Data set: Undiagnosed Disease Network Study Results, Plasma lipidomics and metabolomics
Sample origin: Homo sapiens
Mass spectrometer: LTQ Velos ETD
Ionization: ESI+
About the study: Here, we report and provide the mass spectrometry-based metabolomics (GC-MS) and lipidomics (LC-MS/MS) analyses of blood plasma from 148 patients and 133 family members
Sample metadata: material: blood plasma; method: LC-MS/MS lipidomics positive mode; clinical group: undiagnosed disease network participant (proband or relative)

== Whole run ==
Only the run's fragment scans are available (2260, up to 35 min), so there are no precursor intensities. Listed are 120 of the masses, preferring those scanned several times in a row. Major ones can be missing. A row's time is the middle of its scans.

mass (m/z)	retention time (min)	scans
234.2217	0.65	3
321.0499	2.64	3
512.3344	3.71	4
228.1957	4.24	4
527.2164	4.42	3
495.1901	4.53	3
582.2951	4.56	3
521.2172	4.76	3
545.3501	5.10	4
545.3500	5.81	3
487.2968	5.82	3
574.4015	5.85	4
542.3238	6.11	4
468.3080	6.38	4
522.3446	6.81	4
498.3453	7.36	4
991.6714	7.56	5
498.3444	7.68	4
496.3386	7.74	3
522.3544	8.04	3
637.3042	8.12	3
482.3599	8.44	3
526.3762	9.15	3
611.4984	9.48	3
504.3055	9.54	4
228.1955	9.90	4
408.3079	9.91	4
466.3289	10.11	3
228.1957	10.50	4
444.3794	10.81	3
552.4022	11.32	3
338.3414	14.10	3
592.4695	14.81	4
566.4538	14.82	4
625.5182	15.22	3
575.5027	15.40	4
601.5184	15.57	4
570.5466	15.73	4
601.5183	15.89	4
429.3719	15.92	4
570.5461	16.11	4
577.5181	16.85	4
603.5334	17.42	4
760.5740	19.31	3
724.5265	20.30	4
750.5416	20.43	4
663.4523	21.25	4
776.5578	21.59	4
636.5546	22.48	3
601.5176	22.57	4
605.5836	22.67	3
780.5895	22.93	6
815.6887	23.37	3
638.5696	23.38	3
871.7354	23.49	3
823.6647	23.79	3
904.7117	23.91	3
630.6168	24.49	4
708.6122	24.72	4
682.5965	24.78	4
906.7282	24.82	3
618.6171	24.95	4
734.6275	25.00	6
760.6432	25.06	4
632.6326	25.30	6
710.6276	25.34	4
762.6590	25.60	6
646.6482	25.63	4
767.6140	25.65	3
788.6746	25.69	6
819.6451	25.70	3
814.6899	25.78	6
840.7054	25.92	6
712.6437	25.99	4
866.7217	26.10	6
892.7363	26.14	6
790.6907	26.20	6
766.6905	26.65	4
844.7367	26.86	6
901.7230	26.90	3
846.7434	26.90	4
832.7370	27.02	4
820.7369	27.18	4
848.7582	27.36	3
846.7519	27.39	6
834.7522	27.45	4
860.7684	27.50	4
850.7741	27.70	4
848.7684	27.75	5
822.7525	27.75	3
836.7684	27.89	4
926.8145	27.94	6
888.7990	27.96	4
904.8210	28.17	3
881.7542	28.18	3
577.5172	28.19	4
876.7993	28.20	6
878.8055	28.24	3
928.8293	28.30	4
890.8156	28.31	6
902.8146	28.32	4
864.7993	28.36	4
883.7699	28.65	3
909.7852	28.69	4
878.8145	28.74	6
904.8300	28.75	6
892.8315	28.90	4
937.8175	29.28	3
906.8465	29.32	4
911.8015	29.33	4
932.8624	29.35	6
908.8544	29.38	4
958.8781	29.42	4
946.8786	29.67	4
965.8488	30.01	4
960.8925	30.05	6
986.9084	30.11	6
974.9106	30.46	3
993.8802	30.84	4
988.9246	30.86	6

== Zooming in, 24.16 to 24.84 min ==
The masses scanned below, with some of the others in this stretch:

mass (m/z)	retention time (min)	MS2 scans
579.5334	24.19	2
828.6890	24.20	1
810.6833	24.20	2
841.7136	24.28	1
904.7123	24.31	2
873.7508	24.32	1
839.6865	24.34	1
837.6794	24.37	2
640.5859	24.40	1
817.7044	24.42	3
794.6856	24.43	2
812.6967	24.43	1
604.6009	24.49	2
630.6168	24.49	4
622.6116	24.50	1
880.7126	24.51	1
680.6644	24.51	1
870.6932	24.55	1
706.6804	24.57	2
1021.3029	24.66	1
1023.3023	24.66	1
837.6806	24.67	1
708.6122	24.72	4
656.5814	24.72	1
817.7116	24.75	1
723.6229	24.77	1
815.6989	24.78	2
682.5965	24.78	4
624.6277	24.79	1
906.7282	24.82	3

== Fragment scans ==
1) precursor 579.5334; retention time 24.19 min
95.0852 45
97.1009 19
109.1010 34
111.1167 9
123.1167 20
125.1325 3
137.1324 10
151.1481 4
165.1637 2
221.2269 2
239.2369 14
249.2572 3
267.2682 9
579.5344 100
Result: Composition C37H71O4+; not identified further.
Peak formulas, by exact mass:
  m/z 579.5344 C37H71O4+ precursor
  m/z 267.2682 C18H35O+
  m/z 249.2572 C18H33+
  m/z 239.2369 C16H31O+
  m/z 221.2269 C16H29+
  m/z 165.1637 C12H21+
  m/z 151.1481 C11H19+
  m/z 137.1324 C10H17+
  m/z 125.1325 C9H17+
  m/z 123.1167 C9H15+
  m/z 111.1167 C8H15+
  m/z 109.1010 C8H13+
  m/z 97.1009 C7H13+
  m/z 95.0852 C7H11+

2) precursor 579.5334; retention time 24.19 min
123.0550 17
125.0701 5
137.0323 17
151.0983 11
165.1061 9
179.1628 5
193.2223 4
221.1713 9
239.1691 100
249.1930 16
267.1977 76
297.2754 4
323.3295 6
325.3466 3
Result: Composition C37H71O4+; not identified further. A better scan would help confirm this.

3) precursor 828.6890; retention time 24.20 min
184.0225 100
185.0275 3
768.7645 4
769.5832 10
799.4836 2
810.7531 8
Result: Tentative composition C48H94NO9+. This ion alone may not settle the call.

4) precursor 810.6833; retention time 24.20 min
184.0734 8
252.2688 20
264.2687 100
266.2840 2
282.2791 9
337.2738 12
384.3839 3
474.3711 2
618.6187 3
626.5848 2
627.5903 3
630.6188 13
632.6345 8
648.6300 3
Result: Lipid: HexCer 18:1;O2/24:1 (C48H91NO8, [M+H]+).
Peak formulas, by exact mass:
  m/z 632.6345 C42H82NO2+
  m/z 630.6188 C42H80NO2+
  m/z 337.2738 C21H37O3+
  m/z 282.2791 C18H36NO+
  m/z 264.2687 C18H34N+
  m/z 252.2688 C17H34N+

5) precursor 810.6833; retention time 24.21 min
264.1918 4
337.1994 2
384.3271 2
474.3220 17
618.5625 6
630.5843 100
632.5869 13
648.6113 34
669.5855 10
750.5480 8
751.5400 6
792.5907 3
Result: C48H92NO8+; most likely C48H91NO8 as [M+H]+. No structure assigned. A better scan would help confirm this.
Peak formulas, by exact mass:
  m/z 630.5843 C41H76NO3+

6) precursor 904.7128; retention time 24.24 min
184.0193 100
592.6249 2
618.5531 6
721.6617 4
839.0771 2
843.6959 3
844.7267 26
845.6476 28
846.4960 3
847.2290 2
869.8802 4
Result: Tentative composition C54H99NO7P+. A better scan would help confirm this. Much of the strong signal is not assigned to this ion.

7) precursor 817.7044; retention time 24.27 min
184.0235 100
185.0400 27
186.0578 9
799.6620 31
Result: Tentative composition C47H96N2O6P+. The selected precursor is its M+2 isotope peak.

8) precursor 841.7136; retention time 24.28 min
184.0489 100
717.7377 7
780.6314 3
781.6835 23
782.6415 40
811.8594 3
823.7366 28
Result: Probably SM 44:2;O2, C49H97N2O6P, as [M+H]+. A better scan would help confirm this.
Peak formulas, by exact mass:
  m/z 782.6415 C46H89NO6P+ loss of C3H9N
  m/z 781.6835 C48H94O5P+ loss of CH4N2O

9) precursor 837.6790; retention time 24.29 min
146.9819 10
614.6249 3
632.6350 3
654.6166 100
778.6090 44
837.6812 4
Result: Probably SM 42:1;O2, C47H95N2O6P, as [M+Na]+.
Peak formulas, by exact mass:
  m/z 837.6812 C47H95N2NaO6P+ precursor
  m/z 778.6090 C44H86NNaO6P+ loss of C3H9N
  m/z 146.9819 C2H5NaO4P+

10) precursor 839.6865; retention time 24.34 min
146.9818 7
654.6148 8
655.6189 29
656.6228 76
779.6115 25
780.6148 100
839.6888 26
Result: Tentative composition C47H95N2NaO6P+. The selected precursor is its M+2 isotope peak.

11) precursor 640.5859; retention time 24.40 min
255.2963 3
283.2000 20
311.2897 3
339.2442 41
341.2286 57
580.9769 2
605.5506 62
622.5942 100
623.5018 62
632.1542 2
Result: Tentative composition C39H78NO5+. Much of the strong signal is not assigned to this ion.

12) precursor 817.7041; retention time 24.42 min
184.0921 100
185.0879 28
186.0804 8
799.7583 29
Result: Tentative composition C47H96N2O6P+. The selected precursor is its M+2 isotope peak.

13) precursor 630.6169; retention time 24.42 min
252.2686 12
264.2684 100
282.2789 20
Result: Tentatively the lipid Cer 42:2;O2 (C42H81NO3, [M+H-H2O]+).
Peak formulas, by exact mass:
  m/z 282.2789 C18H36NO+
  m/z 264.2684 C18H34N+
  m/z 252.2686 C17H34N+

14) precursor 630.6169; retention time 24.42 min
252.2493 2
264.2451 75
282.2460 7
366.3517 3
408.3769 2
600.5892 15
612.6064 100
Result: Tentative composition C42H80NO2+. A better scan would help confirm this.
Peak formulas, by exact mass:
  m/z 612.6064 C42H78NO+ loss of H2O

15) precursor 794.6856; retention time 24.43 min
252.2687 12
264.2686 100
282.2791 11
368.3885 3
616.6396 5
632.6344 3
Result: C48H92NO7+; most likely C48H93NO8 as [M+H-H2O]+. No structure assigned.
Peak formulas, by exact mass:
  m/z 616.6396 C42H82NO+
  m/z 282.2791 C18H36NO+
  m/z 264.2686 C18H34N+
  m/z 252.2687 C17H34N+

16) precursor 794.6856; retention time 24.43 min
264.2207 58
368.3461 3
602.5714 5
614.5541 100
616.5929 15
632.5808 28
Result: Composition C48H92NO7+; not identified further. A better scan would help confirm this.

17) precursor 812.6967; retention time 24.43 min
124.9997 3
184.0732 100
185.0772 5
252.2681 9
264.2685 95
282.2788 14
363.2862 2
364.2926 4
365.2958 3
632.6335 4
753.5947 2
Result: [M+H]+ of HexCer 18:1;O2/24:0, C48H93NO8 (rule-based lipid annotation).
Peak formulas, by exact mass:
  m/z 632.6335 C42H82NO2+
  m/z 282.2788 C18H36NO+
  m/z 264.2685 C18H34N+
  m/z 252.2681 C17H34N+

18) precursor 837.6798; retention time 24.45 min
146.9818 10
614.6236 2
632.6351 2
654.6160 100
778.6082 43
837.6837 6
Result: Probably SM 42:1;O2, C47H95N2O6P, as [M+Na]+.
Peak formulas, by exact mass:
  m/z 837.6837 C47H95N2NaO6P+ precursor
  m/z 778.6082 C44H86NNaO6P+ loss of C3H9N
  m/z 146.9818 C2H5NaO4P+

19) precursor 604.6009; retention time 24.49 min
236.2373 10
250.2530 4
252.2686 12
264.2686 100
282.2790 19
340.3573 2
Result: Level 3: Cer 18:1;O2/22:0 | C40H79NO3 | [M+H-H2O]+.
Peak formulas, by exact mass:
  m/z 282.2790 C18H36NO+
  m/z 264.2686 C18H34N+
  m/z 252.2686 C17H34N+
  m/z 236.2373 C16H30N+

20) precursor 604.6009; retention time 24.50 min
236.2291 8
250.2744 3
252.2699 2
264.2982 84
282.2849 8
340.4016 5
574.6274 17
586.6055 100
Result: Composition C40H78NO2+; not identified further. A better scan would help confirm this. Much of the strong signal is not assigned to this ion.

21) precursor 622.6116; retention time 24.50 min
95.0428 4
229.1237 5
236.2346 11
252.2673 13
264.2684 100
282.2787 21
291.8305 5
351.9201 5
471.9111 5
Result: Lipid: Cer 18:1;O2/22:0 (C40H79NO3, [M+H]+).
Peak formulas, by exact mass:
  m/z 282.2787 C18H36NO+
  m/z 264.2684 C18H34N+
  m/z 252.2673 C17H34N+

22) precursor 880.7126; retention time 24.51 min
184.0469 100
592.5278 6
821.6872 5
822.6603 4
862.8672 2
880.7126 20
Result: Tentative composition C52H99NO7P+. A better scan would help confirm this.

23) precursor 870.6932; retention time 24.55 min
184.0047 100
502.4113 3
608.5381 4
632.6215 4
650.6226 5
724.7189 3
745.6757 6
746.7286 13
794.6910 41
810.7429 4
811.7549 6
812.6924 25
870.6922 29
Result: Tentative composition C50H97NO8P+. A better scan would help confirm this.

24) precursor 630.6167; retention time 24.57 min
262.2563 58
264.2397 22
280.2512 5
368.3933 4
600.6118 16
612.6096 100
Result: C42H80NO2+; most likely C42H81NO3 as [M+H-H2O]+. No structure assigned. A better scan would help confirm this.
Peak formulas, by exact mass:
  m/z 612.6096 C42H78NO+ loss of H2O

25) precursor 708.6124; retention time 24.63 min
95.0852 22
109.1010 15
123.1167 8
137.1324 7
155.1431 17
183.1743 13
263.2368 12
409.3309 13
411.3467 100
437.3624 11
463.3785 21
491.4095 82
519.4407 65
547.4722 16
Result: Level 3: TG 40:2 | C43H78O6 | [M+NH4]+.
Peak formulas, by exact mass:
  m/z 547.4722 C35H63O4+
  m/z 519.4407 C33H59O4+
  m/z 491.4095 C31H55O4+
  m/z 463.3785 C29H51O4+
  m/z 437.3624 C27H49O4+
  m/z 411.3467 C25H47O4+
  m/z 409.3309 C25H45O4+
  m/z 263.2368 C18H31O+
  m/z 183.1743 C12H23O+
  m/z 155.1431 C10H19O+
  m/z 137.1324 C10H17+
  m/z 123.1167 C9H15+
  m/z 109.1010 C8H13+
  m/z 95.0852 C7H11+

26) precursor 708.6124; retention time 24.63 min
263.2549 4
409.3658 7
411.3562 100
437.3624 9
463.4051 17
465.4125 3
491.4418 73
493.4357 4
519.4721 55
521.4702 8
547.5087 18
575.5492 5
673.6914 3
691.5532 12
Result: Composition C43H82NO6+; not identified further. A better scan would help confirm this.

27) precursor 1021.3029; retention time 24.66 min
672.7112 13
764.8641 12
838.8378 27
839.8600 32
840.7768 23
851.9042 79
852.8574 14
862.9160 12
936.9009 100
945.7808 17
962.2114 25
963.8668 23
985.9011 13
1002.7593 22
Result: Tentative composition C47H54N2NaO22+. This ion alone may not settle the call. Much of the strong signal is not assigned to this ion.

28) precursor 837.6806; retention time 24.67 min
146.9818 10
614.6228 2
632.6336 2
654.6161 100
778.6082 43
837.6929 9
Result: Probably SM 42:1;O2, C47H95N2O6P, as [M+Na]+.
Peak formulas, by exact mass:
  m/z 778.6082 C44H86NNaO6P+ loss of C3H9N
  m/z 146.9818 C2H5NaO4P+

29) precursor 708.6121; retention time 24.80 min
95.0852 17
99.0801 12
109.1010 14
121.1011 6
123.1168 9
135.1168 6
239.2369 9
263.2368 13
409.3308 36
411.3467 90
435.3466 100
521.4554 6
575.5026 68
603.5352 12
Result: Level 3: TG 40:2 | C43H78O6 | [M+NH4]+. Sum composition; the individual chains are not resolved.
Peak formulas, by exact mass:
  m/z 603.5352 C39H71O4+
  m/z 575.5026 C37H67O4+
  m/z 521.4554 C33H61O4+
  m/z 435.3466 C27H47O4+
  m/z 411.3467 C25H47O4+
  m/z 409.3308 C25H45O4+
  m/z 263.2368 C18H31O+
  m/z 239.2369 C16H31O+
  m/z 135.1168 C10H15+
  m/z 123.1168 C9H15+
  m/z 121.1011 C9H13+
  m/z 109.1010 C8H13+
  m/z 99.0801 C6H11O+
  m/z 95.0852 C7H11+

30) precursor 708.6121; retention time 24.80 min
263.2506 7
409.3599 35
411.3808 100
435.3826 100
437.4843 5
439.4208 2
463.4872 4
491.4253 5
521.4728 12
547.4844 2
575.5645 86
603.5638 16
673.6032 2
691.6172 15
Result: Composition C43H82NO6+; not identified further. A better scan would help confirm this.
Peak formulas, by exact mass:
  m/z 463.4872 C32H63O+
  m/z 435.3826 C28H51O3+

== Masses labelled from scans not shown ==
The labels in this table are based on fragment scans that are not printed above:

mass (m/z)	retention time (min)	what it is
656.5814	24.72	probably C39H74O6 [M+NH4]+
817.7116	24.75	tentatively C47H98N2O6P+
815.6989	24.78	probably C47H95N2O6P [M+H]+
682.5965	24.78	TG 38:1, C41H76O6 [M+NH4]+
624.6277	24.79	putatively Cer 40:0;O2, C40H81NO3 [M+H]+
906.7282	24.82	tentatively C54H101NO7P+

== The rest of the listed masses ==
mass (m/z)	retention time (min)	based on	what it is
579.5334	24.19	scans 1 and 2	C37H71O4+
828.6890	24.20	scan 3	tentatively C48H94NO9+
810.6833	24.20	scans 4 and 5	HexCer 18:1;O2/24:1, C48H91NO8 [M+H]+
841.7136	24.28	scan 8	likely SM 44:2;O2, C49H97N2O6P [M+H]+
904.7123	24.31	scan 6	tentatively C54H99NO7P+ (the spectrum may be mixed)
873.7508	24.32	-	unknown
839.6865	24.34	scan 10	perhaps an isotope peak of C47H95N2NaO6P+
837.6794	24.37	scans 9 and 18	likely SM 42:1;O2, C47H95N2O6P [M+Na]+
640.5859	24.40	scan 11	tentatively C39H78NO5+ (the spectrum may be mixed)
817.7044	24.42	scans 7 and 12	perhaps an isotope peak of C47H96N2O6P+
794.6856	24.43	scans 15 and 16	probably C48H93NO8 [M+H-H2O]+
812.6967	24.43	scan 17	HexCer 18:1;O2/24:0, C48H93NO8 [M+H]+
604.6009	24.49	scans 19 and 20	Cer 18:1;O2/22:0, C40H79NO3 [M+H-H2O]+
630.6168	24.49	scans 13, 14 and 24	tentatively Cer 42:2;O2, C42H81NO3 [M+H-H2O]+
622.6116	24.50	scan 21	Cer 18:1;O2/22:0, C40H79NO3 [M+H]+
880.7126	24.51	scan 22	tentatively C52H99NO7P+
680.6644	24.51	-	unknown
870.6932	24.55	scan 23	tentatively C50H97NO8P+
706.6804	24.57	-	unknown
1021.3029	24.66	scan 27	tentatively C47H54N2NaO22+ (the spectrum may be mixed)
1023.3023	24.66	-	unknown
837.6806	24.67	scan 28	likely SM 42:1;O2, C47H95N2O6P [M+Na]+
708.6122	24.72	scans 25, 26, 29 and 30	TG 40:2, C43H78O6 [M+NH4]+
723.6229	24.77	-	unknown